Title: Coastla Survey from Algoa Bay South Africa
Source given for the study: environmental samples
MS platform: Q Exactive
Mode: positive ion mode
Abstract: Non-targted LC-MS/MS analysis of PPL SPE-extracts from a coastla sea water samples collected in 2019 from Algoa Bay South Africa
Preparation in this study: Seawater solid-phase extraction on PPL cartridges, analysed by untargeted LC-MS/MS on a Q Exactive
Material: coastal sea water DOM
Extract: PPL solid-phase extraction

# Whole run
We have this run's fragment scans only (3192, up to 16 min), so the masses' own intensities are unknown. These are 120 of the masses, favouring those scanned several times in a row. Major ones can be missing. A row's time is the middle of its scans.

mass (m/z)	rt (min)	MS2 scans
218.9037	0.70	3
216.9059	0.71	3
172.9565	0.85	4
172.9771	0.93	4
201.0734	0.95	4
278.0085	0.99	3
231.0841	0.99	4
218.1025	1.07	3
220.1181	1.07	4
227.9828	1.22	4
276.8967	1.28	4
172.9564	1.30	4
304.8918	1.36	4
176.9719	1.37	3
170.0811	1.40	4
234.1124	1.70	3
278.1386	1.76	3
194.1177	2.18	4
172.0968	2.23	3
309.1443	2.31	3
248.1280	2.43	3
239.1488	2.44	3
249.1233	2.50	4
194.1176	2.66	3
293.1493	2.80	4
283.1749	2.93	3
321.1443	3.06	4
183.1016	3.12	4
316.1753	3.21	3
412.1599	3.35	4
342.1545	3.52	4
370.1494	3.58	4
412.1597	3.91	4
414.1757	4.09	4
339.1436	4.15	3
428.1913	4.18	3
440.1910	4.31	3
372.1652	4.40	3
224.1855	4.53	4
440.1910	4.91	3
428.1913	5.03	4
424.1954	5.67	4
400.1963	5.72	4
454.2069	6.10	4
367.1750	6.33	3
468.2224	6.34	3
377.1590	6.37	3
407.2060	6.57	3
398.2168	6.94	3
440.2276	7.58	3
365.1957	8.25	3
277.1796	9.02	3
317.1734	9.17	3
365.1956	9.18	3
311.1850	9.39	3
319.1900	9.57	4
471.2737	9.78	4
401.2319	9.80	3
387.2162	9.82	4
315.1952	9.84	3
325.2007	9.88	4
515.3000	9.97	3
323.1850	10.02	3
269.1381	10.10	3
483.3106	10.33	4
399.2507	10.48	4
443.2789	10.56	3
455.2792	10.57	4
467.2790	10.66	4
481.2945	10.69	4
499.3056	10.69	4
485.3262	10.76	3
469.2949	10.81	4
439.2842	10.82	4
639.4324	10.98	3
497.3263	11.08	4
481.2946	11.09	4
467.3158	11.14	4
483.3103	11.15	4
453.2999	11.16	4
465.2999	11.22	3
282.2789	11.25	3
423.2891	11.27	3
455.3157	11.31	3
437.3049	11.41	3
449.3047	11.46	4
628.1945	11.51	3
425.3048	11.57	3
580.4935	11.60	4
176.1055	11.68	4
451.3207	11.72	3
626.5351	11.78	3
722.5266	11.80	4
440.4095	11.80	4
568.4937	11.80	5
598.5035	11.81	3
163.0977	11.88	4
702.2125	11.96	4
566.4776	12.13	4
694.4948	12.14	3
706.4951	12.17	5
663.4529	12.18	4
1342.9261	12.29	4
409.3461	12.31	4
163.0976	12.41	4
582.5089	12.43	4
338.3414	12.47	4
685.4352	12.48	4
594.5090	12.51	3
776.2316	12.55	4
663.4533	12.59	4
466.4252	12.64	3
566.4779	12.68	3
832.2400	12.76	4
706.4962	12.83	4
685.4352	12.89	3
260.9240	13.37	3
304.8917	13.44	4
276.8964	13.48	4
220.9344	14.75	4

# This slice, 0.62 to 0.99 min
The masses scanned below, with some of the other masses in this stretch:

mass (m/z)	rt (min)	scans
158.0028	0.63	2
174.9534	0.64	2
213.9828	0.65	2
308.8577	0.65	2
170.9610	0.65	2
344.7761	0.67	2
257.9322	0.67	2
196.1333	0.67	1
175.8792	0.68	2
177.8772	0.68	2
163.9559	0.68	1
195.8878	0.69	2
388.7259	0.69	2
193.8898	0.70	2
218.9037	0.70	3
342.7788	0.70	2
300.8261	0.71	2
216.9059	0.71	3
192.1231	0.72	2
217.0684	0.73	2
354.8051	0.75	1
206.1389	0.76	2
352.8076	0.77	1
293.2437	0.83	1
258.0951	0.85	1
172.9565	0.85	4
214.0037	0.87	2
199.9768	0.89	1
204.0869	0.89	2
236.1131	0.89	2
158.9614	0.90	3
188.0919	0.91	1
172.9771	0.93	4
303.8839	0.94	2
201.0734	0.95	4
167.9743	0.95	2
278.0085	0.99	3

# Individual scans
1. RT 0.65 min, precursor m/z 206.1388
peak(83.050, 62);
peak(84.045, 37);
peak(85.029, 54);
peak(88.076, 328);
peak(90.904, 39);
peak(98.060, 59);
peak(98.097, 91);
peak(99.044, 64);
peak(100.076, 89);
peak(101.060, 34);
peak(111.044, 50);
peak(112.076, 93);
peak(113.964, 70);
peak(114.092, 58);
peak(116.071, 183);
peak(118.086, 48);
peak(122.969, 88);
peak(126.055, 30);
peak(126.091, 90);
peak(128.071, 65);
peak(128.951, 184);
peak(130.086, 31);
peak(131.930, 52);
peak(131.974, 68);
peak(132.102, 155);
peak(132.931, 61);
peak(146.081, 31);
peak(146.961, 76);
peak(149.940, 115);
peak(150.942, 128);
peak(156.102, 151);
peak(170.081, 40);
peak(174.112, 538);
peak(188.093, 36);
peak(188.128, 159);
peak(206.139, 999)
C9H20NO4+; most likely C9H19NO4 as [M+H]+. No structure assigned.
Assigned peaks: 83.050 C5H7O+; 84.045 C4H6NO+; 85.029 C4H5O2+; 88.076 C4H10NO+; 98.060 C5H8NO+; 98.097 C6H12N+; 99.044 C5H7O2+; 100.076 C5H10NO+; 101.060 C5H9O2+; 111.044 C6H7O2+; 112.076 C6H10NO+; 114.092 C6H12NO+ (loss of C3H8O3); 116.071 C5H10NO2+ (loss of C4H10O2); 118.086 C5H12NO2+ (loss of C4H8O2); 126.055 C6H8NO2+; 126.091 C7H12NO+; 128.071 C6H10NO2+; 130.086 C6H12NO2+ (loss of C3H8O2); 132.102 C6H14NO2+ (loss of C3H6O2); 146.081 C6H12NO3+ (loss of C3H8O); 156.102 C8H14NO2+; 174.112 C8H16NO3+ (loss of CH4O); 188.128 C9H18NO3+ (loss of H2O); 206.139 C9H20NO4+ precursor
Candidates for C9H19NO4 [M+H]+, with the chance of each: 4-(dimethylamino)-2-methoxy-6-methyloxane-3,5-diol, COC1OC(C)C(O)C(N(C)C)C1O: 0.17; something else: 0.83

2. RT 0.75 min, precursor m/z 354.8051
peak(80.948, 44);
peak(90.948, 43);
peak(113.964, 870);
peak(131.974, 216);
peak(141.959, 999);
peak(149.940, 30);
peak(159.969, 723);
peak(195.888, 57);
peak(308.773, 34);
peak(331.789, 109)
Likely inorganic or metal-containing ion.

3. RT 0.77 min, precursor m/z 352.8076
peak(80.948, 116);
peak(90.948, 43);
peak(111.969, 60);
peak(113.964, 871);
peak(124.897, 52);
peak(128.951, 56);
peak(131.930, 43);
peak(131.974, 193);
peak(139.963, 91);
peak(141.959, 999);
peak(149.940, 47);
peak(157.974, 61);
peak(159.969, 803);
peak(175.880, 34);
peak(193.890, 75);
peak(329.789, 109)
Likely inorganic or metal-containing ion.

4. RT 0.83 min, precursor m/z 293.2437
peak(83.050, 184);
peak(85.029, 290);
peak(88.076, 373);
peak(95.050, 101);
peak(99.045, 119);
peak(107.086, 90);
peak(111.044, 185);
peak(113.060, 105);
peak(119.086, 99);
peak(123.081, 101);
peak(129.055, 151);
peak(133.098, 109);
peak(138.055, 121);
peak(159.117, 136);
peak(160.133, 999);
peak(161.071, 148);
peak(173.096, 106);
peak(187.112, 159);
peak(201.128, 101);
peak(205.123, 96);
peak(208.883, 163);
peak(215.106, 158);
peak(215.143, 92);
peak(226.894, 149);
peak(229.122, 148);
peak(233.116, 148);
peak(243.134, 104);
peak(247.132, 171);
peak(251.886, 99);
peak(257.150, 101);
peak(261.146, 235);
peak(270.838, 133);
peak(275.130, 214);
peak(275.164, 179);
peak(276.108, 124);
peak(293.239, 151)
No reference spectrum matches. Formula: undetermined. Fragments with one fitting formula: 160.133 C8H18NO2+.

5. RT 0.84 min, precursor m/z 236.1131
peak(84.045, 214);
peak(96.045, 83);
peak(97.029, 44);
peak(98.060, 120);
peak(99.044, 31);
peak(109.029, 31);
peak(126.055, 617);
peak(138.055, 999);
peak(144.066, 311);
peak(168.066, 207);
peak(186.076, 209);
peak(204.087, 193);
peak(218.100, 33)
Likely Methyl 2-acetamido-2-deoxy-glucopyranoside, COC1OC(CO)C(O)C(O)C1NC(C)=O or a close isomer (C9H17NO6, [M+H]+). Class: Organooxygen compounds.
Assigned peaks: 84.045 C4H6NO+; 96.045 C5H6NO+; 97.029 C5H5O2+; 98.060 C5H8NO+; 126.055 C6H8NO2+; 138.055 C7H8NO2+; 144.066 C6H10NO3+ (loss of C3H8O3); 168.066 C8H10NO3+; 186.076 C8H12NO4+; 204.087 C8H14NO5+ (loss of CH4O)

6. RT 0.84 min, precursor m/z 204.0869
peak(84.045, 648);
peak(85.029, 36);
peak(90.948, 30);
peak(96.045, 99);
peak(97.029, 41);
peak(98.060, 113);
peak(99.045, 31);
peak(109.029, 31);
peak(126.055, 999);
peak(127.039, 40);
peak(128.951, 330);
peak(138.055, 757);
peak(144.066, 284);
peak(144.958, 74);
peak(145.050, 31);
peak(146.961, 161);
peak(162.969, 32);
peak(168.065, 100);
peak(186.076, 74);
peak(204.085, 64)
Composition C8H14NO5+; not identified further. Class: Organooxygen compounds. Possibly formed in the source.
Assigned peaks: 84.045 C4H6NO+; 96.045 C5H6NO+; 97.029 C5H5O2+; 98.060 C5H8NO+; 126.055 C6H8NO2+ (loss of C2H6O3); 127.039 C6H7O3+ (loss of C2H7NO2); 138.055 C7H8NO2+; 144.066 C6H10NO3+ (loss of C2H4O2); 168.065 C8H10NO3+ (loss of 2 H2O); 186.076 C8H12NO4+ (loss of H2O); 204.085 C8H14NO5+ precursor

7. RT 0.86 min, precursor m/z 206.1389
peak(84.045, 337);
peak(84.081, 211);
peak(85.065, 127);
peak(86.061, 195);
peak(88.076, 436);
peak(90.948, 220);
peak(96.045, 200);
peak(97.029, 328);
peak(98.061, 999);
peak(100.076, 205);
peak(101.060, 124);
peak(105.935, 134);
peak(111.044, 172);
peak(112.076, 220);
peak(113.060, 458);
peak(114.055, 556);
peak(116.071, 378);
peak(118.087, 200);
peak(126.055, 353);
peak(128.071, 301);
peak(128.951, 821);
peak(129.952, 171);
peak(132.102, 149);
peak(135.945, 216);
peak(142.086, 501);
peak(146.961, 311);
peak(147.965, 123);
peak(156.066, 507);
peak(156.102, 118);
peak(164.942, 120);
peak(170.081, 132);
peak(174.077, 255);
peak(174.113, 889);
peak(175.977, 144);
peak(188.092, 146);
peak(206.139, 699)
Composition C9H20NO4+; not identified further. A better scan would help confirm this.
Assigned peaks: 84.045 C4H6NO+; 84.081 C5H10N+; 85.065 C5H9O+; 86.061 C4H8NO+; 88.076 C4H10NO+; 96.045 C5H6NO+; 97.029 C5H5O2+; 98.061 C5H8NO+; 100.076 C5H10NO+; 101.060 C5H9O2+; 111.044 C6H7O2+; 112.076 C6H10NO+; 113.060 C6H9O2+; 116.071 C5H10NO2+ (loss of C4H10O2); 118.087 C5H12NO2+ (loss of C4H8O2); 126.055 C6H8NO2+; 128.071 C6H10NO2+; 132.102 C6H14NO2+ (loss of C3H6O2); 142.086 C7H12NO2+; 156.102 C8H14NO2+; 174.113 C8H16NO3+ (loss of CH4O); 206.139 C9H20NO4+ precursor

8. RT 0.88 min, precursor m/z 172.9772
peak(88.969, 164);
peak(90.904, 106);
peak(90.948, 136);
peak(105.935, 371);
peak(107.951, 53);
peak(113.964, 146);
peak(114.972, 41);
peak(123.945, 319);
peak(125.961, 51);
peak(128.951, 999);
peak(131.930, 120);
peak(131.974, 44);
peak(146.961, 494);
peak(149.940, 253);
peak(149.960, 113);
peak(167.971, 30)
Likely inorganic or metal-containing ion.

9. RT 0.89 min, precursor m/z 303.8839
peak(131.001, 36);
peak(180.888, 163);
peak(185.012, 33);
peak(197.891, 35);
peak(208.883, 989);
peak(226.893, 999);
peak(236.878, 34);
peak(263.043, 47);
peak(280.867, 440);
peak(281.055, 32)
Likely inorganic or metal-containing ion.

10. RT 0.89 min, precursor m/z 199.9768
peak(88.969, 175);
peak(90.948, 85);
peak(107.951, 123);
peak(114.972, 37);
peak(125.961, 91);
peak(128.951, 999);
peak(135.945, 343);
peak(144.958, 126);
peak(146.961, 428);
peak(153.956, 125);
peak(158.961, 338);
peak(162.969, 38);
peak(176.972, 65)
Likely inorganic or metal-containing ion.

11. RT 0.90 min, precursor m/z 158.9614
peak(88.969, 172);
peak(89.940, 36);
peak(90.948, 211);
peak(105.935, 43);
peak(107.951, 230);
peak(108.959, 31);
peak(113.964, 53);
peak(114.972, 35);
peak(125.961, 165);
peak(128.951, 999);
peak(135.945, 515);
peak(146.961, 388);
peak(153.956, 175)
Likely salt cluster ion.

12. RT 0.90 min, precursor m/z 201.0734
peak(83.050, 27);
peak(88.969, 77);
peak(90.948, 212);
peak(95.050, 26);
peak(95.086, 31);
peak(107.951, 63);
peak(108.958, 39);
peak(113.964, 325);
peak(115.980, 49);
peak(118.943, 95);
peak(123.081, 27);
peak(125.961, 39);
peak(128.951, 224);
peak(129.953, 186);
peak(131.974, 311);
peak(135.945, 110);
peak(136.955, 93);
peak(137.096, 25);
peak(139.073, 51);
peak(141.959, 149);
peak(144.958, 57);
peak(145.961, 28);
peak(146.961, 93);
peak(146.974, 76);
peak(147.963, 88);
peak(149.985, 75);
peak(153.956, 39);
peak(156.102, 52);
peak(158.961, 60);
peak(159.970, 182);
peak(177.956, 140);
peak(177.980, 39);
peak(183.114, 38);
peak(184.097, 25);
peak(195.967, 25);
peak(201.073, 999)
Tentative composition C7H14NaO5+. A better scan would help confirm this. Some main peaks are unassigned, so the spectrum may be mixed.

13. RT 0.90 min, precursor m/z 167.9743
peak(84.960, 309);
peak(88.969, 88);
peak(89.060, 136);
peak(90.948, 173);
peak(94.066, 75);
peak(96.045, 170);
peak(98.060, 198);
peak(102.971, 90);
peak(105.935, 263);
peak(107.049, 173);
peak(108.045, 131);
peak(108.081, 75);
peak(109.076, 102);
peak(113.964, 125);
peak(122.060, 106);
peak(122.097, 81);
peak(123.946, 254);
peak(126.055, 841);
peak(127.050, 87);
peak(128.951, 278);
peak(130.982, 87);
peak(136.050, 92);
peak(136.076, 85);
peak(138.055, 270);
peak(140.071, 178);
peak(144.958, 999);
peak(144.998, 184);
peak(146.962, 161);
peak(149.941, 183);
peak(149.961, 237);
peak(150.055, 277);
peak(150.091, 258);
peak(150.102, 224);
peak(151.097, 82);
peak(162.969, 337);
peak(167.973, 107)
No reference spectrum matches. Formula: undetermined.

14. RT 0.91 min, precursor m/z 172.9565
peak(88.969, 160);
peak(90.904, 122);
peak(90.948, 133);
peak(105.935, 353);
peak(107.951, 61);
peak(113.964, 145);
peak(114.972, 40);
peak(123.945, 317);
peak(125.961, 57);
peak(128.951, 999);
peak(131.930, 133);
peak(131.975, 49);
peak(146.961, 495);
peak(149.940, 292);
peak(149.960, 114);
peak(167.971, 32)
Likely inorganic or metal-containing ion.

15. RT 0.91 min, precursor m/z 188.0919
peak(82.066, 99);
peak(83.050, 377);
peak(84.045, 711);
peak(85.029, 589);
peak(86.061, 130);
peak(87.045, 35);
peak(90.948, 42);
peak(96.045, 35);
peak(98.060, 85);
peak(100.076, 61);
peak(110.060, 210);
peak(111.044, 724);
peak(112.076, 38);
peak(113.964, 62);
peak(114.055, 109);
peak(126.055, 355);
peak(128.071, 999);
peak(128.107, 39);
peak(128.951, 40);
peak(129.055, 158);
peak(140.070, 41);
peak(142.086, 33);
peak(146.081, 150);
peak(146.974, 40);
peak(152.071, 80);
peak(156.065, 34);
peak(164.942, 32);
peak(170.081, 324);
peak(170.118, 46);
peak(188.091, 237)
Composition C8H14NO4+; not identified further. Class: Organooxygen compounds. Possibly formed in the source.
Assigned peaks: 82.066 C5H8N+; 83.050 C5H7O+; 84.045 C4H6NO+; 85.029 C4H5O2+; 86.061 C4H8NO+; 98.060 C5H8NO+ (loss of C3H6O3); 100.076 C5H10NO+ (loss of C3H4O3); 110.060 C6H8NO+ (loss of C2H6O3); 111.044 C6H7O2+ (loss of C2H7NO2); 114.055 C5H8NO2+ (loss of C3H6O2); 126.055 C6H8NO2+ (loss of C2H6O2); 128.071 C6H10NO2+ (loss of C2H4O2); 129.055 C6H9O3+ (loss of C2H5NO); 140.070 C7H10NO2+ (loss of CH4O2); 146.081 C6H12NO3+ (loss of C2H2O); 152.071 C8H10NO2+ (loss of 2 H2O); 170.081 C8H12NO3+ (loss of H2O); 188.091 C8H14NO4+ precursor

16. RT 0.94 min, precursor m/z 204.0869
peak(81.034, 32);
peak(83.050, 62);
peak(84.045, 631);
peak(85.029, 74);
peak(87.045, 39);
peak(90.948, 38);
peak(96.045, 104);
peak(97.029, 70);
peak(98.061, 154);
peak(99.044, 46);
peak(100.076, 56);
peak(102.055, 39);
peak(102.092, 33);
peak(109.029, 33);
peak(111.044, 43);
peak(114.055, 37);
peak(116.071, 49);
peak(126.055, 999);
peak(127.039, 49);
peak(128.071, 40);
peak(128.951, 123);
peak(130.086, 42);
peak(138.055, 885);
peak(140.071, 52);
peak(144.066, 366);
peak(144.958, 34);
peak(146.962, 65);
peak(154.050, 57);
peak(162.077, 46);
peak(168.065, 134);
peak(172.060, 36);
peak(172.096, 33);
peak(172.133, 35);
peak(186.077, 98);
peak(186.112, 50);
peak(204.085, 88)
Composition C8H14NO5+; not identified further. Class: Organooxygen compounds. Possibly formed in the source.
Assigned peaks: 83.050 C5H7O+; 84.045 C4H6NO+; 85.029 C4H5O2+; 96.045 C5H6NO+; 97.029 C5H5O2+; 98.061 C5H8NO+; 99.044 C5H7O2+; 100.076 C5H10NO+; 111.044 C6H7O2+ (loss of C2H7NO3); 116.071 C5H10NO2+ (loss of C3H4O3); 126.055 C6H8NO2+ (loss of C2H6O3); 127.039 C6H7O3+ (loss of C2H7NO2); 128.071 C6H10NO2+ (loss of C2H4O3); 130.086 C6H12NO2+ (loss of C2H2O3); 138.055 C7H8NO2+; 140.071 C7H10NO2+ (loss of CH2O2 + H2O); 144.066 C6H10NO3+ (loss of C2H4O2); 154.050 C7H8NO3+; 162.077 C6H12NO4+ (loss of C2H2O); 168.065 C8H10NO3+ (loss of 2 H2O); 186.077 C8H12NO4+ (loss of H2O); 204.085 C8H14NO5+ precursor

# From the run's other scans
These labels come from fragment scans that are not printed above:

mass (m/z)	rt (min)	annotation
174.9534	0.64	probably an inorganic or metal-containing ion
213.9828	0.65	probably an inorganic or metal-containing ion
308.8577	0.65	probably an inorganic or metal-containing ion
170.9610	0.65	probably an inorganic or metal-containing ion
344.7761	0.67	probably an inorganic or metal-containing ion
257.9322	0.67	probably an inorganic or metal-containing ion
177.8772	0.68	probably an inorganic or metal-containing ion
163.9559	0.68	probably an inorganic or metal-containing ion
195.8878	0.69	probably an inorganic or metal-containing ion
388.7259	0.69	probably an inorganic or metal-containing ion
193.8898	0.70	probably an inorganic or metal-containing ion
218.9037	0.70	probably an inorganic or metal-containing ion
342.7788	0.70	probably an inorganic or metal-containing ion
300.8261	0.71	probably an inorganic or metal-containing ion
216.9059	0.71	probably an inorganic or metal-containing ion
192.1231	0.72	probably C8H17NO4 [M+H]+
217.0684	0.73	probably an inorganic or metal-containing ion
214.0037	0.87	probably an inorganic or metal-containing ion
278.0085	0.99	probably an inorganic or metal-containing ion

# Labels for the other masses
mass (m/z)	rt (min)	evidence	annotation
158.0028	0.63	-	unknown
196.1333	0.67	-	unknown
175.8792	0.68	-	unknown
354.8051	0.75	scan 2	probably an inorganic or metal-containing ion
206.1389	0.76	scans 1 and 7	probably C9H19NO4 [M+H]+
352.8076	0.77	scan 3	probably an inorganic or metal-containing ion
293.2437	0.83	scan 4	unknown
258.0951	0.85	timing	probably [M+Na]+ of the molecule that gives 236.1131 (likely Methyl 2-acetamido-2-deoxy-glucopyranoside or an isomer)
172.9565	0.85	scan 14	probably an inorganic or metal-containing ion
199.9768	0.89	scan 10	probably an inorganic or metal-containing ion
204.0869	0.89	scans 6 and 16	C8H14NO5+
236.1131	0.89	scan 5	likely Methyl 2-acetamido-2-deoxy-glucopyranoside or an isomer, C9H17NO6 [M+H]+
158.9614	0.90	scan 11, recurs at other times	probably a salt cluster ion (perhaps background, or a peak's tail)
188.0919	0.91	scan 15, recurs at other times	C8H14NO4+ (perhaps background, or a peak's tail)
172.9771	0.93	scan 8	probably an inorganic or metal-containing ion
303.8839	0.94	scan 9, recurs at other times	probably an inorganic or metal-containing ion (perhaps background, or a peak's tail)
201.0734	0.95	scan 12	tentatively C7H14NaO5+ (the spectrum may be mixed)
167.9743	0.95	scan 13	unknown

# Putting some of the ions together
- At 0.89 min, 2 masses probably come from one molecule, likely Methyl 2-acetamido-2-deoxy-glucopyranoside or an isomer (C9H17NO6): 236.1131 [M+H]+ and 258.0951 [M+Na]+.